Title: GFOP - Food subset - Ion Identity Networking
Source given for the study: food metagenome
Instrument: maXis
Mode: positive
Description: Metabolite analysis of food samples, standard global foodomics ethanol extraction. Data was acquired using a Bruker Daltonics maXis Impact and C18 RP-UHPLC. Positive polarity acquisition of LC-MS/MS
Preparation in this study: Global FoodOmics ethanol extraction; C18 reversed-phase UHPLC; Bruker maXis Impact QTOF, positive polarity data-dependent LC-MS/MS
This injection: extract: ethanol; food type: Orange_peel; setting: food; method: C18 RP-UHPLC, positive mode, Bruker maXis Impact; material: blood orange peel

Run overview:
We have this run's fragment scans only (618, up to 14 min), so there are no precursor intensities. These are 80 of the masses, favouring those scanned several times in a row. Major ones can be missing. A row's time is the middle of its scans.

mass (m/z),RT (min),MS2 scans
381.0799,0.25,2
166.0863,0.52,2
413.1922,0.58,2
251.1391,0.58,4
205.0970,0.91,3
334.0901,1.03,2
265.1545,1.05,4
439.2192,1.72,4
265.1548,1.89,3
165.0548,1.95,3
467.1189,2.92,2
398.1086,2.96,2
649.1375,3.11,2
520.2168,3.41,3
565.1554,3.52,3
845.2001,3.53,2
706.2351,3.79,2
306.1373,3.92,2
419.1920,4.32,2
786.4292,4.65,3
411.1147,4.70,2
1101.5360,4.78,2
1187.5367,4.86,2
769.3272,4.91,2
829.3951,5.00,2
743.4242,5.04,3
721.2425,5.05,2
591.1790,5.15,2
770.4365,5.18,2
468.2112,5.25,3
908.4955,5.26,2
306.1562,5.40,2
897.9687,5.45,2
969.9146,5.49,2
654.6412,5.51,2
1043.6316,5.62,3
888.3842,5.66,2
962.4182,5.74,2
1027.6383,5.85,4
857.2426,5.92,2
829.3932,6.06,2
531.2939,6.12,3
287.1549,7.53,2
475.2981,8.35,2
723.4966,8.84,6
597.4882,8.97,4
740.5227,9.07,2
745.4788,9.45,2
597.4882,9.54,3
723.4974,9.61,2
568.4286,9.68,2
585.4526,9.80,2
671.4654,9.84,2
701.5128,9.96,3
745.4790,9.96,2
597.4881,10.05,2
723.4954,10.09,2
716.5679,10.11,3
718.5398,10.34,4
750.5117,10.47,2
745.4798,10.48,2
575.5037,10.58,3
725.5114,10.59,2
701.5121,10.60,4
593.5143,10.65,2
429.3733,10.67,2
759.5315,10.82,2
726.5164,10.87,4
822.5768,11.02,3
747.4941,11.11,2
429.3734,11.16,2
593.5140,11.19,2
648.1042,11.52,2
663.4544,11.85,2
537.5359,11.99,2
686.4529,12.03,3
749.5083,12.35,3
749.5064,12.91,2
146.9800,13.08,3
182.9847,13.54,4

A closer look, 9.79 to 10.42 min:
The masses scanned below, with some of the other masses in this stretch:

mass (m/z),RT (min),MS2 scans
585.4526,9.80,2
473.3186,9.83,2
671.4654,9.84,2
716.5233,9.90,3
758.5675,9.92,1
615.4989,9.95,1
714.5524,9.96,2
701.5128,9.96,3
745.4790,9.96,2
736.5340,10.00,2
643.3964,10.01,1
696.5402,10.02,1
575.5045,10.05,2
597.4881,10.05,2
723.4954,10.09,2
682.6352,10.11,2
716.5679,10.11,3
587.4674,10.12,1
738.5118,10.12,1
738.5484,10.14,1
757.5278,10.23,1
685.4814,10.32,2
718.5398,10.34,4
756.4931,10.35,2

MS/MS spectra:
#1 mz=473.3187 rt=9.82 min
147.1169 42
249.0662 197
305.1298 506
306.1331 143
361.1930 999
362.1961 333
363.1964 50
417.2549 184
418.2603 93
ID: Likely formula C29H45O3P ([M+H]+, ion C29H46O3P+). (p = 0.94). Likely class: Benzene and substituted derivatives.
Candidates for C29H45O3P [M+H]+, with the chance of each: CC(C)(C)c1ccc(OP(C)(=O)Oc2ccc(C(C)(C)C)cc2C(C)(C)C)c(C(C)(C)C)c1 0.25; bis(2,4-ditert-butylphenyl) methyl phosphite, COP(Oc1ccc(C(C)(C)C)cc1C(C)(C)C)Oc1ccc(C(C)(C)C)cc1C(C)(C)C 0.14; Cc1cc(C(C)(C)C)c(OP(O)Oc2ccc(C(C)(C)C)cc2C(C)(C)C)c(C(C)(C)C)c1 0.11; other 0.50
Peaks: 147.1169: C11H15+; 305.1298: C17H22O3P+; 361.1930: C21H30O3P+; 417.2549: C25H38O3P+

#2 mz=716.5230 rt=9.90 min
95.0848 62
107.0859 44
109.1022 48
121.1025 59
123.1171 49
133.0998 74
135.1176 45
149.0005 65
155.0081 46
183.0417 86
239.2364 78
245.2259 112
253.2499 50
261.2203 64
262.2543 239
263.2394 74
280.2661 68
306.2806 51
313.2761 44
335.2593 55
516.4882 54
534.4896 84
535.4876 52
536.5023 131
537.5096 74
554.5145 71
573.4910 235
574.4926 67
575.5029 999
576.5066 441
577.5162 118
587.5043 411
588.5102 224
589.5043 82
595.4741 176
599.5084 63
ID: PE 34:2, C39H74NO8P, [M+H]+; phosphatidylethanolamine by its class-specific fragments.
Peaks: 95.0848: C7H11+; 107.0859: C8H11+; 109.1022: C8H13+; 123.1171: C9H15+; 135.1176: C10H15+; 149.0005: C4H6O4P+; 183.0417: C5H12O5P+; 239.2364: C16H31O+; 245.2259: C18H29+; 261.2203: C18H29O+; 262.2543: C18H32N+; 306.2806: C20H36NO+; 335.2593: C21H35O3+; 534.4896: C34H64NO3+; 536.5023: C34H66NO3+; 554.5145: C34H68NO4+; 573.4910: C37H65O4+; 575.5029: C37H67O4+; 577.5162: C37H69O4+; 587.5043: C38H67O4+; 588.5102: C34H71NO4P+; 595.4741: C35H66NO4P+•

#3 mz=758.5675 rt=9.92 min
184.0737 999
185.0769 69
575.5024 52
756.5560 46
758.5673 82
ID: Level 3: PC 34:2 | C42H80NO8P | [M+H]+.
Peaks: 184.0737: C5H15NO4P+; 575.5024: C37H67O4+; 758.5673: C42H81NO8P+ (precursor)

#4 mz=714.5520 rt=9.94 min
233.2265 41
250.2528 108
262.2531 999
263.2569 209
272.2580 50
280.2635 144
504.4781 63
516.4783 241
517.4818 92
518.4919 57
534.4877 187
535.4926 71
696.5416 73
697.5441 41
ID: A weak lead: HexCer 34:2;O3, C40H75NO9, [M+H]+. (p = 0.53).
Peaks: 233.2265: C17H29+; 250.2528: C17H32N+; 262.2531: C18H32N+; 272.2580: C16H34NO2+; 280.2635: C18H34NO+; 504.4781: C33H62NO2+; 516.4783: C34H62NO2+; 518.4919: C34H64NO2+; 534.4877: C34H64NO3+; 696.5416: C40H74NO8+

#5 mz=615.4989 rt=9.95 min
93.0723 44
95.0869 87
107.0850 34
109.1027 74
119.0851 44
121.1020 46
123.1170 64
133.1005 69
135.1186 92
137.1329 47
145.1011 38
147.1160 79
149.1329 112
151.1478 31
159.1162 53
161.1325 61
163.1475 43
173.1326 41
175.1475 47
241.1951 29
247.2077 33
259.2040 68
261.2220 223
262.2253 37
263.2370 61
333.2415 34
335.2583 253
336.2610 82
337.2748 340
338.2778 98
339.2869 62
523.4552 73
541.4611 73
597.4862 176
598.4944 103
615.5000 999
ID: Best ion formula, uncertain: C39H67O5+.
Peaks: 107.0850: C8H11+; 119.0851: C9H11+; 121.1020: C9H13+; 123.1170: C9H15+; 133.1005: C10H13+; 137.1329: C10H17+; 145.1011: C11H13+; 149.1329: C11H17+; 151.1478: C11H19+; 159.1162: C12H15+; 161.1325: C12H17+; 163.1475: C12H19+; 173.1326: C13H17+; 175.1475: C13H19+; 241.1951: C18H25+; 261.2220: C18H29O+; 263.2370: C18H31O+; 333.2415: C21H33O3+; 335.2583: C21H35O3+; 337.2748: C21H37O3+; 541.4611: C36H61O3+; 597.4862: C39H65O4+; 598.4944: C39H66O4+•; 615.5000: C39H67O5+ (precursor)

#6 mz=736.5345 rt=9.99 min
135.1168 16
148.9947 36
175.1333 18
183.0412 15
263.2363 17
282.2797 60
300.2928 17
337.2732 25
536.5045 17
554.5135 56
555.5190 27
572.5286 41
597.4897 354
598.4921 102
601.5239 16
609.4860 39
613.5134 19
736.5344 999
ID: Elutes with scan 4, and together they fit one molecule, C40H75NO9, as [M+H]+ there and [M+Na]+ here. A weak lead: HexCer 34:2;O3, C40H75NO9, [M+Na]+. This ion alone may not settle the call. (p = 0.92).
Peaks: 135.1168: C10H15+; 175.1333: C9H19O3+; 282.2797: C18H36NO+; 554.5135: C34H68NO4+; 572.5286: C34H70NO5+; 597.4897: C39H65O4+; 736.5344: C40H75NNaO9+ (precursor)

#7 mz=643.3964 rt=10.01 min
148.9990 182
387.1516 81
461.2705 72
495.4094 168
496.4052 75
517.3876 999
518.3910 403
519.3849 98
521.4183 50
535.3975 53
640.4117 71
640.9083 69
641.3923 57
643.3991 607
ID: Best ion formula, uncertain: C32H61NaO9P+. (p = 0.62).
Peaks: 517.3876: C30H54NaO5+; 521.4183: C30H58NaO5+

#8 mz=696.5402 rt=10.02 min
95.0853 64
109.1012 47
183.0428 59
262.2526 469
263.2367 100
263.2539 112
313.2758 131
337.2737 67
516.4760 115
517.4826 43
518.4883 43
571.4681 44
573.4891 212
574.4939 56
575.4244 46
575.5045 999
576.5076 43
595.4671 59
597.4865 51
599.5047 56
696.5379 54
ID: Elutes with scan 4, and together they fit one molecule, C40H75NO9, as [M+H]+ there and [M+H-H2O]+ here. From this scan alone: Likely the lipid HexCer 34:3;O2 (C40H73NO8, [M+H]+). (p = 0.87).
Peaks: 95.0853: C7H11+; 109.1012: C8H13+; 262.2526: C18H32N+; 263.2367: C18H31O+; 313.2758: C19H37O3+; 337.2737: C21H37O3+; 516.4760: C34H62NO2+; 517.4826: C31H65O5+; 573.4891: C37H65O4+; 575.5045: C37H67O4+; 597.4865: C39H65O4+; 599.5047: C39H67O4+; 696.5379: C40H74NO8+ (precursor)

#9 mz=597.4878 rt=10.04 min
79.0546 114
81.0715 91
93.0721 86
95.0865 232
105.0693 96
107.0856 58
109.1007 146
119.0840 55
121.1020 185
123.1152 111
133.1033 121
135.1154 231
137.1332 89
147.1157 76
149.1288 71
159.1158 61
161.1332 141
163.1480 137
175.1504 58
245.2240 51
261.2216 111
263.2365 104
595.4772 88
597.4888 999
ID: Best ion formula, uncertain: C39H65O4+. (p = 0.68).
Peaks: 79.0546: C6H7+; 95.0865: C7H11+; 105.0693: C8H9+; 107.0856: C8H11+; 109.1007: C8H13+; 121.1020: C9H13+; 137.1332: C10H17+; 161.1332: C12H17+; 163.1480: C12H19+; 261.2216: C18H29O+; 263.2365: C18H31O+; 597.4888: C39H65O4+ (precursor)

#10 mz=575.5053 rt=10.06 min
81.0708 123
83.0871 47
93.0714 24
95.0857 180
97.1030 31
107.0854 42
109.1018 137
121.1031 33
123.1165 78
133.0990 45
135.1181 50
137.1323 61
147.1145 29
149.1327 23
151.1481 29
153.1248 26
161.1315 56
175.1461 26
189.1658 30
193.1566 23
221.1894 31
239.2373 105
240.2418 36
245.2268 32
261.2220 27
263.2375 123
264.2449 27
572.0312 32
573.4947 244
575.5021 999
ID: Best ion formula, uncertain: C37H67O4+. (p = 0.56).
Peaks: 81.0708: C6H9+; 95.0857: C7H11+; 107.0854: C8H11+; 109.1018: C8H13+; 123.1165: C9H15+; 137.1323: C10H17+; 149.1327: C11H17+; 151.1481: C11H19+; 221.1894: C15H25O+; 239.2373: C16H31O+; 245.2268: C18H29+; 261.2220: C18H29O+; 263.2375: C18H31O+

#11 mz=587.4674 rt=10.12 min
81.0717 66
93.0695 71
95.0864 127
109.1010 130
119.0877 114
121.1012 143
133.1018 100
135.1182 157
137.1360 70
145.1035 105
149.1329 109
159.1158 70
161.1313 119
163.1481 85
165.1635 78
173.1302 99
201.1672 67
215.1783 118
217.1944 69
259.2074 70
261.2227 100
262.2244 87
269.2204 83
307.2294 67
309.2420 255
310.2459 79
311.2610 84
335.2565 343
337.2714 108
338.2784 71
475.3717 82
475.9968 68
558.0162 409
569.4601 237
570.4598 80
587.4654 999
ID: The ion is C37H63O5+. This scan alone may not settle the call.

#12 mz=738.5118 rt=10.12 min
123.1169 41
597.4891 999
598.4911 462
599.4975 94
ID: Level 3: PE 36:5 | C41H72NO8P | [M+H]+. Only the total of carbons and double bonds is known.
Peaks: 123.1169: C9H15+; 597.4891: C39H65O4+

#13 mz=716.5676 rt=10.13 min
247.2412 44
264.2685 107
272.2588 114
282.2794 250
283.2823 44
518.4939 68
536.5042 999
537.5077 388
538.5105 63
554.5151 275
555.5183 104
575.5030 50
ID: Likely formula C40H77NO9 ([M+H]+, ion C40H78NO9+). (p = 0.99). Likely class: Sphingolipids.
Peaks: 247.2412: C18H31+; 264.2685: C18H34N+; 272.2588: C16H34NO2+; 282.2794: C18H36NO+; 518.4939: C34H64NO2+; 536.5042: C34H66NO3+; 554.5151: C34H68NO4+; 575.5030: C37H67O4+

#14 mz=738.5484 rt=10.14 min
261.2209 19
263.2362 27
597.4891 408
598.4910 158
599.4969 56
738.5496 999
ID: Comes out with scan 13, and the two masses fit one molecule, C40H77NO9, as [M+H]+ there and [M+Na]+ here. So this ion is probably C40H77NNaO9+.
Peaks: 261.2209: C18H29O+; 738.5496: C40H77NNaO9+ (precursor)

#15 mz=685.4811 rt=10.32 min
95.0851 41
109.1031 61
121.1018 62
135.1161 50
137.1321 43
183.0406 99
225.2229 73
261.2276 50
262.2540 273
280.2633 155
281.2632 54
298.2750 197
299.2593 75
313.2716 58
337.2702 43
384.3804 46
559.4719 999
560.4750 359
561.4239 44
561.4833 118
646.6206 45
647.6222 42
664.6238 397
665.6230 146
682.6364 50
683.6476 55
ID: Best ion formula, uncertain: C38H70O8P+. This ion alone may not settle the call. (p = 0.60).
Peaks: 95.0851: C7H11+; 121.1018: C9H13+; 135.1161: C10H15+; 137.1321: C10H17+; 299.2593: C18H35O3+; 559.4719: C36H63O4+

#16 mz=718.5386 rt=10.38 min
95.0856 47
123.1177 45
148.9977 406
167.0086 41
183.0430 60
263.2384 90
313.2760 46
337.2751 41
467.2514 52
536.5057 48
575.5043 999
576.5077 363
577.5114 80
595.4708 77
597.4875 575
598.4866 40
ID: [M+NH4]+ of C39H73O8P; a weak lead is 1-palmitoyl-2-linoleoyl-glycero-3-phosphoethanol, CCCCCC=CCC=CCCCCCCCC(=O)OC(COC(=O)CCCCCCCCCCCCCCC)COP(=O)(O)OCC or something close to it. (p = 0.69). Likely class: Glycerophospholipids.
Peaks: 95.0856: C7H11+; 123.1177: C9H15+; 263.2384: C18H31O+; 337.2751: C21H37O3+; 536.5057: C34H66NO3+; 575.5043: C37H67O4+; 595.4708: C32H68O7P+; 597.4875: C32H70O7P+; 598.4866: C38H64NO4+

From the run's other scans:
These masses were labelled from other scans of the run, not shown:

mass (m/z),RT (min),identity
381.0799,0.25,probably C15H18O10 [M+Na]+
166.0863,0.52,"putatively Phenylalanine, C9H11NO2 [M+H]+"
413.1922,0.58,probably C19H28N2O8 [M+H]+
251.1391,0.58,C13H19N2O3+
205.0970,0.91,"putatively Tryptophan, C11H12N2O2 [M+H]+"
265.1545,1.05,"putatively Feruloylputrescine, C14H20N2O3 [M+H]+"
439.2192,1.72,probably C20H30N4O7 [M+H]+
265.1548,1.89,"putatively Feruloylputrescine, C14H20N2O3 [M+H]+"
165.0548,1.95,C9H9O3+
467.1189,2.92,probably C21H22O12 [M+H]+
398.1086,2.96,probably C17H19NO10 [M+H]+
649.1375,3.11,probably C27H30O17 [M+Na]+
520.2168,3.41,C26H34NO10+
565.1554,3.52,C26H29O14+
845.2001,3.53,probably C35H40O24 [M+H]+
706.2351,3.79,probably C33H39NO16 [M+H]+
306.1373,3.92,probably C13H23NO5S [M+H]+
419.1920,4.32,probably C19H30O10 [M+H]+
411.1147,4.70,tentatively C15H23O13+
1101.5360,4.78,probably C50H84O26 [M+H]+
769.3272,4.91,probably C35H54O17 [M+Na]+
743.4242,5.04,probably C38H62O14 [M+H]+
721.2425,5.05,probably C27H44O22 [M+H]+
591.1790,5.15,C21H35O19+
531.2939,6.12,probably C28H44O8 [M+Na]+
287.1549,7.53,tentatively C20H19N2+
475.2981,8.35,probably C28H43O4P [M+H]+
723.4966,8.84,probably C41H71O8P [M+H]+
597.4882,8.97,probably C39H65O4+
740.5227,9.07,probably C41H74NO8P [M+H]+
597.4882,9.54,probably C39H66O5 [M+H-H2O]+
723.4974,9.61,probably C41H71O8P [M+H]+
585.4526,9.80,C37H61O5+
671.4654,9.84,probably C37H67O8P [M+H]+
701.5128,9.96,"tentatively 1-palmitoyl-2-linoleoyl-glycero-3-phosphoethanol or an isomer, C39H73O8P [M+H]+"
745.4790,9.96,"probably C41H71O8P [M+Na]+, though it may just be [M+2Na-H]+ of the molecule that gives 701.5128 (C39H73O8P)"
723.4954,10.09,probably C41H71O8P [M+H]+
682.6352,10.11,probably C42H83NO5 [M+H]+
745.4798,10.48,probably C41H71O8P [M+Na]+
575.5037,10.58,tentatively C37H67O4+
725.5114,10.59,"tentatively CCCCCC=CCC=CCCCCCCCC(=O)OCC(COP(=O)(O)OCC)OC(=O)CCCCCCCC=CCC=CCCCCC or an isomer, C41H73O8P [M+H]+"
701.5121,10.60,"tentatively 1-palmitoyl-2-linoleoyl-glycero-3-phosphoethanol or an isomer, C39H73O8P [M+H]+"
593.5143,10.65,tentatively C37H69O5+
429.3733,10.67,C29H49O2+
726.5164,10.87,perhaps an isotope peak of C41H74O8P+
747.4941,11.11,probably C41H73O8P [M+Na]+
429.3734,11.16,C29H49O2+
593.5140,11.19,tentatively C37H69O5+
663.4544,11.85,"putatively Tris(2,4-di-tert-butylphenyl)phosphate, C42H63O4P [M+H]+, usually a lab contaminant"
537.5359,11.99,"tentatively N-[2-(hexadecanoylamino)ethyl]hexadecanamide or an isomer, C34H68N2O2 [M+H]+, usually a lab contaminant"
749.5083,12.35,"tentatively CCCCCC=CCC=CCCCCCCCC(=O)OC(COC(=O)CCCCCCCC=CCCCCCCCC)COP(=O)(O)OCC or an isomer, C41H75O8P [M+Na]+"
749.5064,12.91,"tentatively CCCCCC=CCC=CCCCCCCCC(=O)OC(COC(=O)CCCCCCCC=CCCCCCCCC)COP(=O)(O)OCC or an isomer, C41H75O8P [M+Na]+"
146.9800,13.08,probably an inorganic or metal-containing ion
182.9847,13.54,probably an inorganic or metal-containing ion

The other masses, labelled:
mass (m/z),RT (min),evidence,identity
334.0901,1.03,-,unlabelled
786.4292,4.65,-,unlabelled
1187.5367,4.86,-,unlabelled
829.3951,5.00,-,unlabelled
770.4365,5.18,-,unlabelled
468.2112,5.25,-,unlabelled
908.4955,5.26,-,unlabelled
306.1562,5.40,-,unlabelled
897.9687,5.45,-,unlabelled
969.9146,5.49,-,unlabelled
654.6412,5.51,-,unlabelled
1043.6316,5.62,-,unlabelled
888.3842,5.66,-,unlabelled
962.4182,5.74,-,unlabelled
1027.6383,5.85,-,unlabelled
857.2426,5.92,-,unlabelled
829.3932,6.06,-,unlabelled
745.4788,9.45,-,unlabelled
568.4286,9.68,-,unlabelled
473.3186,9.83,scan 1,probably C29H45O3P [M+H]+
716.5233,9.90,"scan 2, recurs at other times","PE 34:2, C39H74NO8P [M+H]+ (perhaps background, or a peak's tail)"
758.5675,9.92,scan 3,"PC 34:2, C42H80NO8P [M+H]+"
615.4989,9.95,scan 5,tentatively C39H67O5+
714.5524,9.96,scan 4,"tentatively HexCer 34:2;O3, C40H75NO9 [M+H]+"
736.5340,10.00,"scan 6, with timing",probably [M+Na]+ of the molecule that gives 714.5524 (tentatively HexCer 34:2;O3)
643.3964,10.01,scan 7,tentatively C32H61NaO9P+
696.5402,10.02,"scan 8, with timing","likely HexCer 34:3;O2, C40H73NO8 [M+H]+, though it may just be [M+H-H2O]+ of the molecule that gives 714.5524 (tentatively HexCer 34:2;O3)"
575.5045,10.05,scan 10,tentatively C37H67O4+
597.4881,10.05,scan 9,tentatively C39H65O4+
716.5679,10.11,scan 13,probably C40H77NO9 [M+H]+
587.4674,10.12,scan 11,probably C37H63O5+
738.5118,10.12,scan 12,"PE 36:5, C41H72NO8P [M+H]+"
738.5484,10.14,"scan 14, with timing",probably [M+Na]+ of the molecule that gives 716.5679 (C40H77NO9)
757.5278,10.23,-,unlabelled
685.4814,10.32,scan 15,tentatively C38H70O8P+
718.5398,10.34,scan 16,"tentatively 1-palmitoyl-2-linoleoyl-glycero-3-phosphoethanol or an isomer, C39H73O8P [M+NH4]+"
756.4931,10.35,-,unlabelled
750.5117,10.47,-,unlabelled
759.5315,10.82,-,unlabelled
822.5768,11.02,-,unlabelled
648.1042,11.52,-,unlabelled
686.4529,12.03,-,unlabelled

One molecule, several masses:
- At 9.96 min, 2 masses probably come from one molecule, tentatively HexCer 34:2;O3 (C40H75NO9): 714.5524 [M+H]+ and 736.5340 [M+Na]+.
- At 10.11 min, 2 masses probably come from one molecule, C40H77NO9: 716.5679 [M+H]+ and 738.5484 [M+Na]+.